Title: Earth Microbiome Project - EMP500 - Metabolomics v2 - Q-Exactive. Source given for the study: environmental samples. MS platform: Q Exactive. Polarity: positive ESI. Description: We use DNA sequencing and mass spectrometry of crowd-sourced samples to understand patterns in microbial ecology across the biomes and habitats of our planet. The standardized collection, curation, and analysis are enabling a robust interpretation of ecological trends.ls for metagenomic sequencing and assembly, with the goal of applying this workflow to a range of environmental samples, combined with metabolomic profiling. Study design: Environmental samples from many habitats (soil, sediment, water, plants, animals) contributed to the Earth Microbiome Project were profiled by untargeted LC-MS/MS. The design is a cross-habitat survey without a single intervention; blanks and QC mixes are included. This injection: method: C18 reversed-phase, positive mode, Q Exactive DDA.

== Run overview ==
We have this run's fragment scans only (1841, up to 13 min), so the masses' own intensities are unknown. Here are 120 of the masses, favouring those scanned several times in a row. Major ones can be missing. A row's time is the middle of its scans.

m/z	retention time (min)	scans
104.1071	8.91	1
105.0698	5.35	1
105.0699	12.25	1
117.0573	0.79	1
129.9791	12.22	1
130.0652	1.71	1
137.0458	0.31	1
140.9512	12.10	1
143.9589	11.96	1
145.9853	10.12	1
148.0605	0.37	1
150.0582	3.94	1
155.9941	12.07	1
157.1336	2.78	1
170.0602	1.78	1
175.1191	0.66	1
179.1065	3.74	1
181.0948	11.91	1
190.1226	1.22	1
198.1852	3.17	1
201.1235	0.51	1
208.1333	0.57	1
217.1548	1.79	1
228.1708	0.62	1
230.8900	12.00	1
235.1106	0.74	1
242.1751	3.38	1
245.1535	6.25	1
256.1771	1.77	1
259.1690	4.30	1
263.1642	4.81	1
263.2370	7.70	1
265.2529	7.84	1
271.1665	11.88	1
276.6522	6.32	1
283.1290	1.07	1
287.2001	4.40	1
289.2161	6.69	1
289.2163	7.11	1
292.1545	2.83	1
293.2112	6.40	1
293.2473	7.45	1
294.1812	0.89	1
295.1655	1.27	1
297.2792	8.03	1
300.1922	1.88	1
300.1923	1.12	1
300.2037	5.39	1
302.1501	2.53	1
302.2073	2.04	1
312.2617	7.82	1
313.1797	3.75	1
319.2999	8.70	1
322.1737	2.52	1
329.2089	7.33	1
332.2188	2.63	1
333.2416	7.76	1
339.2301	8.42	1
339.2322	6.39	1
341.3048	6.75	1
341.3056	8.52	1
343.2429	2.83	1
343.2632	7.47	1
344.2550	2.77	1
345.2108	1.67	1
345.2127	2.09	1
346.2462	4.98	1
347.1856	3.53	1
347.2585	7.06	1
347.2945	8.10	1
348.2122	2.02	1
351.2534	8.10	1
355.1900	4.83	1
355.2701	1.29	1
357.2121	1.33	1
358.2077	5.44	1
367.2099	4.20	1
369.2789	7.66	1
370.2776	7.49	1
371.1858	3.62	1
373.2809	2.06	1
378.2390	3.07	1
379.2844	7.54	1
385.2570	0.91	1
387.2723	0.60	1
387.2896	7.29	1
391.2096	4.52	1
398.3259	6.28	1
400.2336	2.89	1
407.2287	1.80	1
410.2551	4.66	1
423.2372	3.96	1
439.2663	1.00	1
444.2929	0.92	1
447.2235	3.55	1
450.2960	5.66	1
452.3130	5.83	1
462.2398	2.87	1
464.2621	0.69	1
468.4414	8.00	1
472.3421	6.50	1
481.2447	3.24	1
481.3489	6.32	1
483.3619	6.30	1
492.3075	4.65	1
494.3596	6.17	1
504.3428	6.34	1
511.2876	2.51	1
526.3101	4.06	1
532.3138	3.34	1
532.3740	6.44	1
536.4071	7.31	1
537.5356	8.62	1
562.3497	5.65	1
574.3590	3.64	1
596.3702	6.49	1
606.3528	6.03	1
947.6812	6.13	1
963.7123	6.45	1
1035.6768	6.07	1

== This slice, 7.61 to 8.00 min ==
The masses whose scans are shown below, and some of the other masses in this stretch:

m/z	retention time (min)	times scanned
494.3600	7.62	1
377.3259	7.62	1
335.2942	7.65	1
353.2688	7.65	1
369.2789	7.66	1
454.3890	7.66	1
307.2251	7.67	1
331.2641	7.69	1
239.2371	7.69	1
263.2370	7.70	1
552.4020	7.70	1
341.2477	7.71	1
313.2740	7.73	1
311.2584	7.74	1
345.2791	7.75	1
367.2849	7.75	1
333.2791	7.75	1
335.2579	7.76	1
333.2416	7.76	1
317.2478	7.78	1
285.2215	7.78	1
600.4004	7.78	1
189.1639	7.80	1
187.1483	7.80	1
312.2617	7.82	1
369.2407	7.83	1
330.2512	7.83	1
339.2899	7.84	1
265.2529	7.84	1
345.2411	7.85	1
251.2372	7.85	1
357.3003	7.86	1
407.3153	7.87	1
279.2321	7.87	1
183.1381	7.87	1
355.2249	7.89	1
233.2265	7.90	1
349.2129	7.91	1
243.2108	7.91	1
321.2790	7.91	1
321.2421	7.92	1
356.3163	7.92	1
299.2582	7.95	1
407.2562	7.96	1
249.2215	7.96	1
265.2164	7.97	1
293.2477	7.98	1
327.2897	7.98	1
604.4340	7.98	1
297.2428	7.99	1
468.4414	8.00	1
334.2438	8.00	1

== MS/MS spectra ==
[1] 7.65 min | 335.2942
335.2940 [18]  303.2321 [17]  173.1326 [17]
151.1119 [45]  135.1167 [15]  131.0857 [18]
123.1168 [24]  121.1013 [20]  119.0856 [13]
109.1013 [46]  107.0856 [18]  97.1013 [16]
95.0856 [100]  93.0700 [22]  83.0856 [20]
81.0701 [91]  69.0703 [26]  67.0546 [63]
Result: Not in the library, but it fragments like FA 18:3 methyl ester offset by +42.0470 = +C3H6. Ion C22H39O2+, neutral C22H38O2. Suggests C3H6 more (longer chain).
Peak assignments:
m/z 67.0546 C5H7+
m/z 69.0703 C5H9+
m/z 81.0701 C6H9+
m/z 83.0856 C6H11+
m/z 93.0700 C7H9+
m/z 95.0856 C7H11+
m/z 97.1013 C7H13+
m/z 107.0856 C8H11+
m/z 109.1013 C8H13+
m/z 119.0856 C9H11+
m/z 121.1013 C9H13+
m/z 123.1168 C9H15+
m/z 131.0857 C10H11+
m/z 135.1167 C10H15+
m/z 151.1119 C10H15O+ (C12H24O lost)
m/z 173.1326 C13H17+
m/z 335.2940 C22H39O2+ (precursor)

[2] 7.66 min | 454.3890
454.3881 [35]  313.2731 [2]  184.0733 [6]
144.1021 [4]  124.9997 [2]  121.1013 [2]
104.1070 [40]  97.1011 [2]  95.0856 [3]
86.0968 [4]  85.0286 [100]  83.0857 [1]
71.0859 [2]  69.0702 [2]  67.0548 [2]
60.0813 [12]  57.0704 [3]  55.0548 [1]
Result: Composition C27H52NO4+; not identified further. (p = 1.00). Class: Fatty Acyls.
Peak assignments:
m/z 60.0813 C3H10N+
m/z 85.0286 C4H5O2+
m/z 86.0968 C5H12N+
m/z 104.1070 C5H14NO+
m/z 454.3881 C27H52NO4+ (precursor)

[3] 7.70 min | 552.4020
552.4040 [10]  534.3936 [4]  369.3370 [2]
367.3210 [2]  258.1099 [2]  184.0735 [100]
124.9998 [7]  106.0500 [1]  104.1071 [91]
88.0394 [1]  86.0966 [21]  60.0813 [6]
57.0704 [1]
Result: Lipid: LPC 20:0 (C28H58NO7P, [M+H]+).
Peak assignments:
m/z 60.0813 C3H10N+
m/z 86.0966 C5H12N+
m/z 104.1071 C5H14NO+
m/z 124.9998 C2H6O4P+
m/z 184.0735 C5H15NO4P+
m/z 552.4040 C28H59NO7P+ (precursor)

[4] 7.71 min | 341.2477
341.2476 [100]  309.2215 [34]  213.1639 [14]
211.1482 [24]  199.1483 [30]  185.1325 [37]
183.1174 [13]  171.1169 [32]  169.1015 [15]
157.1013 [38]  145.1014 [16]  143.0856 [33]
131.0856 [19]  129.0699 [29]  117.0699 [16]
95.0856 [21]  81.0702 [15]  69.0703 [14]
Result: Composition C23H33O2+; not identified further. (p = 1.00).
Peak assignments:
m/z 69.0703 C5H9+
m/z 81.0702 C6H9+
m/z 95.0856 C7H11+
m/z 117.0699 C9H9+
m/z 129.0699 C10H9+
m/z 131.0856 C10H11+
m/z 143.0856 C11H11+ (C12H22O2 lost)
m/z 145.1014 C11H13+ (C12H20O2 lost)
m/z 157.1013 C12H13+ (C11H20O2 lost)
m/z 169.1015 C13H13+ (C10H20O2 lost)
m/z 171.1169 C13H15+ (C10H18O2 lost)
m/z 183.1174 C14H15+ (C9H18O2 lost)
m/z 185.1325 C14H17+ (C9H16O2 lost)
m/z 199.1483 C15H19+ (C8H14O2 lost)
m/z 211.1482 C16H19+ (C7H14O2 lost)
m/z 213.1639 C16H21+ (C7H12O2 lost)
m/z 309.2215 C22H29O+ (CH4O lost)
m/z 341.2476 C23H33O2+ (precursor)

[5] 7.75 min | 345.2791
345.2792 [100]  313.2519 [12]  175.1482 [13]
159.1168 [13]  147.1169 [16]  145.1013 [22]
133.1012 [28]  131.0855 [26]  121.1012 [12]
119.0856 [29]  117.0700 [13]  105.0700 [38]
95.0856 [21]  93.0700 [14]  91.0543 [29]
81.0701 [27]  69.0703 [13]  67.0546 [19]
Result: Composition C23H37O2+; not identified further. (p = 1.00).
Peak assignments:
m/z 67.0546 C5H7+
m/z 69.0703 C5H9+
m/z 81.0701 C6H9+
m/z 91.0543 C7H7+
m/z 93.0700 C7H9+
m/z 95.0856 C7H11+
m/z 105.0700 C8H9+
m/z 117.0700 C9H9+
m/z 119.0856 C9H11+
m/z 121.1012 C9H13+
m/z 131.0855 C10H11+
m/z 133.1012 C10H13+
m/z 145.1013 C11H13+
m/z 147.1169 C11H15+ (C12H22O2 lost)
m/z 159.1168 C12H15+ (C11H22O2 lost)
m/z 175.1482 C13H19+ (C10H18O2 lost)
m/z 313.2519 C22H33O+ (CH4O lost)
m/z 345.2792 C23H37O2+ (precursor)

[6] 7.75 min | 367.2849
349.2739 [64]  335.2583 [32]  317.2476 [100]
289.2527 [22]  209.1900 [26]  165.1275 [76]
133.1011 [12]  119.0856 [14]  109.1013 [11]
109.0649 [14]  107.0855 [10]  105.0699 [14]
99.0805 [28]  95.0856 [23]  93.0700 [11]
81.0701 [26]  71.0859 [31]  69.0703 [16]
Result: Composition C22H39O4+; not identified further. (p = 0.99).
Peak assignments:
m/z 69.0703 C5H9+
m/z 71.0859 C5H11+
m/z 81.0701 C6H9+
m/z 93.0700 C7H9+
m/z 95.0856 C7H11+
m/z 99.0805 C6H11O+
m/z 105.0699 C8H9+
m/z 107.0855 C8H11+
m/z 109.0649 C7H9O+
m/z 109.1013 C8H13+
m/z 119.0856 C9H11+
m/z 133.1011 C10H13+
m/z 165.1275 C11H17O+
m/z 209.1900 C14H25O+ (C8H14O3 lost)
m/z 289.2527 C20H33O+ (C2H6O3 lost)
m/z 317.2476 C21H33O2+
m/z 335.2583 C21H35O3+ (CH4O lost)
m/z 349.2739 C22H37O3+ (H2O lost)

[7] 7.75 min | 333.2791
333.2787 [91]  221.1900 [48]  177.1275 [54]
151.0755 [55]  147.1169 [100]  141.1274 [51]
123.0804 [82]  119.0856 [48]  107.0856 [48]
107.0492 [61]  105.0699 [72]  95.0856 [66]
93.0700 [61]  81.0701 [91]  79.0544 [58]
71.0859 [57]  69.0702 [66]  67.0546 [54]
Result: Composition C22H37O2+; not identified further. (p = 0.99).
Peak assignments:
m/z 67.0546 C5H7+
m/z 69.0702 C5H9+
m/z 71.0859 C5H11+
m/z 79.0544 C6H7+
m/z 81.0701 C6H9+
m/z 93.0700 C7H9+
m/z 95.0856 C7H11+
m/z 105.0699 C8H9+
m/z 107.0492 C7H7O+
m/z 107.0856 C8H11+
m/z 119.0856 C9H11+
m/z 123.0804 C8H11O+
m/z 141.1274 C9H17O+ (C13H20O lost)
m/z 147.1169 C11H15+ (C11H22O2 lost)
m/z 151.0755 C9H11O2+ (C13H26 lost)
m/z 177.1275 C12H17O+ (C10H20O lost)
m/z 221.1900 C15H25O+ (C7H12O lost)
m/z 333.2787 C22H37O2+ (precursor)

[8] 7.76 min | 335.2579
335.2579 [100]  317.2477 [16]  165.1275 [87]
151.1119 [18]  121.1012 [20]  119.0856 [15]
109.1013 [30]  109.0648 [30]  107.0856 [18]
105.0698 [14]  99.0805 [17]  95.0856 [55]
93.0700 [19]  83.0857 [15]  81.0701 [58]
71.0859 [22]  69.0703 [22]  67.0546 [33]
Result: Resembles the [M+H]+ spectrum of FA 18:3 methyl ester (m/z 293.2475); the precursor differs by +C2H2O. So [M+H]+ of C21H34O3. The link is tentative.
Peak assignments:
m/z 67.0546 C5H7+
m/z 69.0703 C5H9+
m/z 71.0859 C5H11+
m/z 81.0701 C6H9+
m/z 83.0857 C6H11+
m/z 93.0700 C7H9+
m/z 95.0856 C7H11+
m/z 99.0805 C6H11O+
m/z 105.0698 C8H9+
m/z 107.0856 C8H11+
m/z 109.0648 C7H9O+
m/z 109.1013 C8H13+
m/z 119.0856 C9H11+
m/z 121.1012 C9H13+
m/z 151.1119 C10H15O+ (C11H20O2 lost)
m/z 165.1275 C11H17O+ (C10H18O2 lost)
m/z 335.2579 C21H35O3+ (precursor)

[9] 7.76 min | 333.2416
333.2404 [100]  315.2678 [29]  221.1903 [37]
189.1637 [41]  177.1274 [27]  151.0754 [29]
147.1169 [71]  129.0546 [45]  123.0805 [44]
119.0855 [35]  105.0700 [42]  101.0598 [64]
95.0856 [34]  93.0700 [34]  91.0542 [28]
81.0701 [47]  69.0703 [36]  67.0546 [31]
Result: Composition C21H33O3+; not identified further. (p = 0.94).
Peak assignments:
m/z 67.0546 C5H7+
m/z 69.0703 C5H9+
m/z 81.0701 C6H9+
m/z 91.0542 C7H7+
m/z 93.0700 C7H9+
m/z 95.0856 C7H11+
m/z 101.0598 C5H9O2+
m/z 105.0700 C8H9+
m/z 119.0855 C9H11+
m/z 123.0805 C8H11O+
m/z 129.0546 C6H9O3+
m/z 147.1169 C11H15+ (C10H18O3 lost)
m/z 151.0754 C9H11O2+ (C12H22O lost)
m/z 177.1274 C12H17O+ (C9H16O2 lost)
m/z 189.1637 C14H21+ (C7H12O3 lost)
m/z 221.1903 C15H25O+ (C6H8O2 lost)
m/z 333.2404 C21H33O3+ (precursor)

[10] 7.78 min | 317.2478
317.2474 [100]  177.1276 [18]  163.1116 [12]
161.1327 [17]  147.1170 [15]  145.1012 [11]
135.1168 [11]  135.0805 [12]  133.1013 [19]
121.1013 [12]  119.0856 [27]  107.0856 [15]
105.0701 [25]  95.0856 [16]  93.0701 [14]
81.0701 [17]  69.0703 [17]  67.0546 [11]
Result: Elutes with scan 8, and the two masses fit one molecule, C21H34O3, as [M+H]+ there and [M+H-H2O]+ here. The ion is then C21H33O2+.
Peak assignments:
m/z 67.0546 C5H7+
m/z 69.0703 C5H9+
m/z 81.0701 C6H9+
m/z 93.0701 C7H9+
m/z 95.0856 C7H11+
m/z 105.0701 C8H9+
m/z 107.0856 C8H11+
m/z 119.0856 C9H11+ (C12H22O2 lost)
m/z 121.1013 C9H13+ (C12H20O2 lost)
m/z 133.1013 C10H13+ (C11H20O2 lost)
m/z 135.0805 C9H11O+ (C12H22O lost)
m/z 135.1168 C10H15+ (C11H18O2 lost)
m/z 145.1012 C11H13+ (C10H20O2 lost)
m/z 147.1170 C11H15+ (C10H18O2 lost)
m/z 161.1327 C12H17+ (C9H16O2 lost)
m/z 163.1116 C11H15O+ (C10H18O lost)
m/z 177.1276 C12H17O+ (C9H16O lost)
m/z 317.2474 C21H33O2+ (precursor)

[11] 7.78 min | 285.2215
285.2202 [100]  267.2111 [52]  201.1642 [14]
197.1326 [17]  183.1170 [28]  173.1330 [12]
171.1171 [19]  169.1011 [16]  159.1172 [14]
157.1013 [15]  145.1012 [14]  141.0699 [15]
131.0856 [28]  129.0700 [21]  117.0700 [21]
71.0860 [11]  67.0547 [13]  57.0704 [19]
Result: Composition C20H29O+; not identified further. (p = 1.00).
Peak assignments:
m/z 57.0704 C4H9+
m/z 67.0547 C5H7+
m/z 71.0860 C5H11+
m/z 117.0700 C9H9+ (C11H20O lost)
m/z 129.0700 C10H9+ (C10H20O lost)
m/z 131.0856 C10H11+ (C10H18O lost)
m/z 141.0699 C11H9+ (C9H20O lost)
m/z 145.1012 C11H13+ (C9H16O lost)
m/z 157.1013 C12H13+ (C8H16O lost)
m/z 159.1172 C12H15+ (C8H14O lost)
m/z 169.1011 C13H13+ (C7H16O lost)
m/z 171.1171 C13H15+ (C7H14O lost)
m/z 173.1330 C13H17+ (C7H12O lost)
m/z 183.1170 C14H15+ (C6H14O lost)
m/z 197.1326 C15H17+ (C5H12O lost)
m/z 201.1642 C15H21+ (C5H8O lost)
m/z 267.2111 C20H27+ (H2O lost)
m/z 285.2202 C20H29O+ (precursor)

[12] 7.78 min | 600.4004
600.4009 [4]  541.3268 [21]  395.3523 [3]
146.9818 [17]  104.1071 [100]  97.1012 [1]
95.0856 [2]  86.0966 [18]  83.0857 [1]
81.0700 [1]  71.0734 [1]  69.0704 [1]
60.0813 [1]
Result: Lipid LPC 22:1 (C30H60NO7P, [M+Na]+); chains and positions are not fixed. (p = 0.94).
Peak assignments:
m/z 86.0966 C5H12N+
m/z 104.1071 C5H14NO+
m/z 146.9818 C2H5NaO4P+
m/z 541.3268 C27H51NaO7P+ (C3H9N lost)
m/z 600.4009 C30H60NNaO7P+ (precursor)

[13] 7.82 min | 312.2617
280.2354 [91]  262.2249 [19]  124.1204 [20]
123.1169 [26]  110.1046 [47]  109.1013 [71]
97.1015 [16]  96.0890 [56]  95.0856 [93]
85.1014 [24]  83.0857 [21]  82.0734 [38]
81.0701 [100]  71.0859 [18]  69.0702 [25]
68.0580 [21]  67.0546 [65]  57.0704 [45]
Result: A weak lead: FA 18:2;O methyl ester, C19H34O3, [M+H]+. What was isolated is the M+1 isotope of that ion. (p = 0.62)

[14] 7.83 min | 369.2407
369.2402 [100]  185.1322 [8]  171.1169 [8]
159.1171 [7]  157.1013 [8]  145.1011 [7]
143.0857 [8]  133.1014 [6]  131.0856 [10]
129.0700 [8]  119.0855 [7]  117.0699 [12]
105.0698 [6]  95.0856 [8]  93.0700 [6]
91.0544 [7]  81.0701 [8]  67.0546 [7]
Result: Formula only (level 4): C22H34O3, [M+Na]+.
Peak assignments:
m/z 67.0546 C5H7+
m/z 81.0701 C6H9+
m/z 91.0544 C7H7+
m/z 93.0700 C7H9+
m/z 95.0856 C7H11+
m/z 105.0698 C8H9+
m/z 117.0699 C9H9+
m/z 119.0855 C9H11+
m/z 129.0700 C10H9+
m/z 131.0856 C10H11+
m/z 133.1014 C10H13+
m/z 143.0857 C11H11+
m/z 145.1011 C11H13+
m/z 157.1013 C12H13+
m/z 159.1171 C12H15+
m/z 171.1169 C13H15+ (C9H19NaO3 lost)
m/z 185.1322 C14H17+ (C8H17NaO3 lost)
m/z 369.2402 C22H34NaO3+ (precursor)

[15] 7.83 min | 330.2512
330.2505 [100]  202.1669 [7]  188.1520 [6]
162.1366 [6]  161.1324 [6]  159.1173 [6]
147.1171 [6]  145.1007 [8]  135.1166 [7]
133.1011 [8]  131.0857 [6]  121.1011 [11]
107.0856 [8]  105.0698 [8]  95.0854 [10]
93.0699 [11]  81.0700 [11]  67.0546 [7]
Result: Composition C22H33O2+; not identified further. What was isolated is the M+1 isotope of that ion. (p = 0.98)

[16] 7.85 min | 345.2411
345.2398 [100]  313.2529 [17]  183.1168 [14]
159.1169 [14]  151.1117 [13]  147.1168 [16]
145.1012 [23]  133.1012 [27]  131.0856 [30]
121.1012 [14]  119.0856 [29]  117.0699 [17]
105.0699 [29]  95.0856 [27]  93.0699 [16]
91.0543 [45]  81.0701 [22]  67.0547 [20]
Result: Ranked ion formulas (unconfirmed): C22H33O3+, score 0.51. Under C22H33O3+: fragment formulas: 183.1168 C14H15+, 159.1169 C12H15+, 151.1117 C10H15O+, 147.1168 C11H15+, 145.1012 C11H13+, 133.1012 C10H13+, 131.0856 C10H11+, 121.1012 C9H13+, 119.0856 C9H11+, 117.0699 C9H9+, 105.0699 C8H9+, 95.0856 C7H11+, 93.0699 C7H9+, 91.0543 C7H7+, 81.0701 C6H9+, 67.0547 C5H7+.

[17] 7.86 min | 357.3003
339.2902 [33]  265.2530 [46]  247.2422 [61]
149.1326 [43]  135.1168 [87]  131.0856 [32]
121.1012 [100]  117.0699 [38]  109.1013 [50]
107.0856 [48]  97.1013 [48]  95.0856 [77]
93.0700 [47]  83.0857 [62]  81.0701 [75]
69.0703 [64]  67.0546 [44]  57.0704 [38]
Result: Lipid MG 18:1 (C21H40O4, [M+H]+); chains and positions are not fixed. (p = 0.95).
Peak assignments:
m/z 57.0704 C4H9+
m/z 67.0546 C5H7+
m/z 69.0703 C5H9+
m/z 81.0701 C6H9+
m/z 83.0857 C6H11+
m/z 93.0700 C7H9+
m/z 95.0856 C7H11+
m/z 97.1013 C7H13+
m/z 107.0856 C8H11+
m/z 109.1013 C8H13+
m/z 117.0699 C9H9+
m/z 121.1012 C9H13+
m/z 131.0856 C10H11+
m/z 135.1168 C10H15+
m/z 149.1326 C11H17+
m/z 247.2422 C18H31+
m/z 265.2530 C18H33O+ (C3H8O3 lost)
m/z 339.2902 C21H39O3+ (H2O lost)

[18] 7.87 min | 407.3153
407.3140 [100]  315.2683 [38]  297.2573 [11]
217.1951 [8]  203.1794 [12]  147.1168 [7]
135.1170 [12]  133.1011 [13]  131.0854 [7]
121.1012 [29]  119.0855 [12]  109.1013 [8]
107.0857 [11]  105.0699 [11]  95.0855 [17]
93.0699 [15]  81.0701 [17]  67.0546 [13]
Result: Ion C25H43O4+, likely [M+H]+ of C25H42O4; structure open. (p = 0.99).
Peak assignments:
m/z 67.0546 C5H7+
m/z 81.0701 C6H9+
m/z 93.0699 C7H9+
m/z 95.0855 C7H11+
m/z 105.0699 C8H9+
m/z 107.0857 C8H11+
m/z 109.1013 C8H13+
m/z 119.0855 C9H11+
m/z 121.1012 C9H13+
m/z 131.0854 C10H11+
m/z 133.1011 C10H13+
m/z 135.1170 C10H15+
m/z 147.1168 C11H15+
m/z 203.1794 C15H23+
m/z 217.1951 C16H25+ (C9H18O4 lost)
m/z 297.2573 C22H33+
m/z 315.2683 C22H35O+ (C3H8O3 lost)
m/z 407.3140 C25H43O4+ (precursor)

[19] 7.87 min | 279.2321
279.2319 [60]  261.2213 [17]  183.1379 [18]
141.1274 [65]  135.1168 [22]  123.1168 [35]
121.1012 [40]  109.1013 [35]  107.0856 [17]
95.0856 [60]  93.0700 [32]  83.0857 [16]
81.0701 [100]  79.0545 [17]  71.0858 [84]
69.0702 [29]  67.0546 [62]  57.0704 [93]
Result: Composition C18H31O2+; not identified further. (p = 1.00).
Peak assignments:
m/z 57.0704 C4H9+
m/z 67.0546 C5H7+
m/z 69.0702 C5H9+
m/z 71.0858 C5H11+
m/z 79.0545 C6H7+
m/z 81.0701 C6H9+ (C12H22O2 lost)
m/z 83.0857 C6H11+ (C12H20O2 lost)
m/z 93.0700 C7H9+ (C11H22O2 lost)
m/z 95.0856 C7H11+ (C11H20O2 lost)
m/z 107.0856 C8H11+ (C10H20O2 lost)
m/z 109.1013 C8H13+ (C10H18O2 lost)
m/z 121.1012 C9H13+ (C9H18O2 lost)
m/z 123.1168 C9H15+ (C9H16O2 lost)
m/z 135.1168 C10H15+ (C8H16O2 lost)
m/z 141.1274 C9H17O+ (C9H14O lost)
m/z 183.1379 C11H19O2+ (C7H12 lost)
m/z 261.2213 C18H29O+ (H2O lost)
m/z 279.2319 C18H31O2+ (precursor)

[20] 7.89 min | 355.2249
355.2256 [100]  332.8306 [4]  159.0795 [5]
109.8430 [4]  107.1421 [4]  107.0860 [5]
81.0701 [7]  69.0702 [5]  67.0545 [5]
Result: Best ion formula, uncertain: C21H32NaO3+. (p = 0.65).
Peak assignments:
m/z 67.0545 C5H7+
m/z 69.0702 C5H9+
m/z 81.0701 C6H9+
m/z 107.0860 C8H11+
m/z 159.0795 C11H11O+ (C10H21NaO2 lost)
m/z 355.2256 C21H32NaO3+ (precursor)

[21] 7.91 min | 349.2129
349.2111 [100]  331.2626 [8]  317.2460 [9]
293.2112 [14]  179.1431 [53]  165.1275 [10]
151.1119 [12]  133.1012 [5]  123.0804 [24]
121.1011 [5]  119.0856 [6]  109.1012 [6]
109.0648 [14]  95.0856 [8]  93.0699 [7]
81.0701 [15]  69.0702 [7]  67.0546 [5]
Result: Ranked ion formulas (unconfirmed): C19H29N2O4+, score 0.30. By mass alone: 165.1275 C11H17O+, 151.1119 C10H15O+, 133.1012 C10H13+, 123.0804 C8H11O+, 121.1011 C9H13+, 119.0856 C9H11+, 109.1012 C8H13+, 109.0648 C7H9O+, 95.0856 C7H11+, 93.0699 C7H9+, 81.0701 C6H9+, 69.0702 C5H9+, 67.0546 C5H7+.

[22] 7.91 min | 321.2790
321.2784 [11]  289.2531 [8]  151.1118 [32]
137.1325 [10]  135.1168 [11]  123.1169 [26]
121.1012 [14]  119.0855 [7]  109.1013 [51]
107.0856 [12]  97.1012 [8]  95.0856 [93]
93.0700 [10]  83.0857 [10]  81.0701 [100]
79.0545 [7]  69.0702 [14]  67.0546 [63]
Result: Elutes with scan 17, and the two masses fit one molecule, C21H40O4, as [M+H]+ there and [M+H-2H2O]+ here. So this ion is probably C21H37O2+.
Peak assignments:
m/z 67.0546 C5H7+
m/z 69.0702 C5H9+
m/z 79.0545 C6H7+
m/z 81.0701 C6H9+
m/z 83.0857 C6H11+
m/z 93.0700 C7H9+
m/z 95.0856 C7H11+
m/z 97.1012 C7H13+
m/z 107.0856 C8H11+
m/z 109.1013 C8H13+
m/z 119.0855 C9H11+
m/z 121.1012 C9H13+
m/z 123.1169 C9H15+ (C12H22O2 lost)
m/z 135.1168 C10H15+ (C11H22O2 lost)
m/z 137.1325 C10H17+ (C11H20O2 lost)
m/z 151.1118 C10H15O+ (C11H22O lost)
m/z 289.2531 C20H33O+ (CH4O lost)
m/z 321.2784 C21H37O2+ (precursor)

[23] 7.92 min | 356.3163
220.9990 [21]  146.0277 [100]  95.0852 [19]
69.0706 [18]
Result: Best ion formula, uncertain: C21H42NO3+. A better scan would help confirm this.

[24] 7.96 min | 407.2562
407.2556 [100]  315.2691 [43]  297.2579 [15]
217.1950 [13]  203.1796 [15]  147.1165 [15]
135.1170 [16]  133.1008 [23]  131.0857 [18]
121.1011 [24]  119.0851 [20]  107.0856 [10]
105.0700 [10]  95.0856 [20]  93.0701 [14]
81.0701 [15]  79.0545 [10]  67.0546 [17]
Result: Composition C25H36NaO3+; not identified further. This ion alone may not settle the call. (p = 0.97).
Peak assignments:
m/z 67.0546 C5H7+
m/z 79.0545 C6H7+
m/z 81.0701 C6H9+
m/z 93.0701 C7H9+
m/z 95.0856 C7H11+
m/z 105.0700 C8H9+
m/z 107.0856 C8H11+
m/z 119.0851 C9H11+
m/z 121.1011 C9H13+
m/z 131.0857 C10H11+
m/z 133.1008 C10H13+
m/z 135.1170 C10H15+
m/z 147.1165 C11H15+
m/z 203.1796 C15H23+
m/z 217.1950 C16H25+ (C9H11NaO3 lost)
m/z 297.2579 C22H33+ (C3H3NaO3 lost)
m/z 315.2691 C22H35O+ (C3HNaO2 lost)
m/z 407.2556 C25H36NaO3+ (precursor)

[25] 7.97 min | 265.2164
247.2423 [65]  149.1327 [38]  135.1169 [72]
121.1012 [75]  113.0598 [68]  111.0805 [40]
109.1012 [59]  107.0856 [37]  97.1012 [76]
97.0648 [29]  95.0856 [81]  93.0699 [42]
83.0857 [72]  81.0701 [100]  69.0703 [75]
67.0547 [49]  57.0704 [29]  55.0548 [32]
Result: Composition C17H29O2+; not identified further. (p = 1.00).
Peak assignments:
m/z 55.0548 C4H7+
m/z 57.0704 C4H9+
m/z 67.0547 C5H7+ (C12H22O2 lost)
m/z 69.0703 C5H9+ (C12H20O2 lost)
m/z 81.0701 C6H9+ (C11H20O2 lost)
m/z 83.0857 C6H11+ (C11H18O2 lost)
m/z 93.0699 C7H9+ (C10H20O2 lost)
m/z 95.0856 C7H11+ (C10H18O2 lost)
m/z 97.0648 C6H9O+ (C11H20O lost)
m/z 97.1012 C7H13+ (C10H16O2 lost)
m/z 107.0856 C8H11+ (C9H18O2 lost)
m/z 109.1012 C8H13+ (C9H16O2 lost)
m/z 111.0805 C7H11O+ (C10H18O lost)
m/z 113.0598 C6H9O2+ (C11H20 lost)
m/z 121.1012 C9H13+ (C8H16O2 lost)
m/z 135.1169 C10H15+ (C7H14O2 lost)
m/z 149.1327 C11H17+ (C6H12O2 lost)

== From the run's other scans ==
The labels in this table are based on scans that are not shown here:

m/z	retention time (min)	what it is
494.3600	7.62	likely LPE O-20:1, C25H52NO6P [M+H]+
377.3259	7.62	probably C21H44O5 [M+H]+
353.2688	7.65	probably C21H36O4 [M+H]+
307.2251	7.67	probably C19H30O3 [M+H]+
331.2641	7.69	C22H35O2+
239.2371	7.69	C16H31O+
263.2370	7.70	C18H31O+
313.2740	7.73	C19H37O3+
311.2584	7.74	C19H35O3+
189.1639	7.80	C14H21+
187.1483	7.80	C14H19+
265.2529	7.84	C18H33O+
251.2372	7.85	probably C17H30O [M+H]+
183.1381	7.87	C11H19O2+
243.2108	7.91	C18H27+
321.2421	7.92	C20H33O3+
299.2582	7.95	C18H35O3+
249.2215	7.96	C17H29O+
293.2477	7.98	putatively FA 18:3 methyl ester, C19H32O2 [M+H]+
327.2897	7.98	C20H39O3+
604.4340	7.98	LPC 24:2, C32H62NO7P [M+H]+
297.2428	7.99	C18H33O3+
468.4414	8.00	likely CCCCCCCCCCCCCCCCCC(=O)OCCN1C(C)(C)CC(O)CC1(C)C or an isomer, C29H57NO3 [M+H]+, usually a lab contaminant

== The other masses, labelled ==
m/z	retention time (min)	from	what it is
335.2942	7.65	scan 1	C22H39O2+
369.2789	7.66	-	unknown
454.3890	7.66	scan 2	C27H52NO4+
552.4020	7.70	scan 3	LPC 20:0, C28H58NO7P [M+H]+
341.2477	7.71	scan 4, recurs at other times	C23H33O2+ (perhaps background, or a peak's tail)
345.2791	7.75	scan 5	C23H37O2+
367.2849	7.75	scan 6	C22H39O4+
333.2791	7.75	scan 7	C22H37O2+
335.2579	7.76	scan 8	probably C21H34O3 [M+H]+
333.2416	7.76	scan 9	C21H33O3+
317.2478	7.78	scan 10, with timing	probably [M+H-H2O]+ of the molecule that gives 335.2579 (C21H34O3)
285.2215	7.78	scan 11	C20H29O+
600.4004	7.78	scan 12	LPC 22:1, C30H60NO7P [M+Na]+
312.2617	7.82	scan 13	perhaps an isotope peak of C19H35O3+
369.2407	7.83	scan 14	probably C22H34O3 [M+Na]+
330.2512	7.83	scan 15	perhaps an isotope peak of C22H33O2+
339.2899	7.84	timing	probably [M+H-H2O]+ of the molecule that gives 357.3003 (MG 18:1)
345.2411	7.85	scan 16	unknown
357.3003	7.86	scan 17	MG 18:1, C21H40O4 [M+H]+
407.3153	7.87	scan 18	probably C25H42O4 [M+H]+
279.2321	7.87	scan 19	C18H31O2+
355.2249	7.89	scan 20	tentatively C21H32NaO3+
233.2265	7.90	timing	probably [M+H-H2O]+ of the molecule that gives 251.2372 (C17H30O)
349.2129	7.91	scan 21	unknown
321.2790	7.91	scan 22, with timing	probably [M+H-2H2O]+ of the molecule that gives 357.3003 (MG 18:1)
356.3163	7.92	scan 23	tentatively C21H42NO3+
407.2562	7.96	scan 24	probably C25H36NaO3+
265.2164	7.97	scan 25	C17H29O2+
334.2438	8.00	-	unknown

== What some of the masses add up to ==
- At 7.76 min, 2 masses probably come from one molecule, C21H34O3: 335.2579 [M+H]+ and 317.2478 [M+H-H2O]+.
- At 7.85 min, 2 masses probably come from one molecule, C17H30O: 251.2372 [M+H]+ and 233.2265 [M+H-H2O]+.
- At 7.86 min, 3 masses probably come from one molecule, MG 18:1 (C21H40O4): 357.3003 [M+H]+, 339.2899 [M+H-H2O]+ and 321.2790 [M+H-2H2O]+.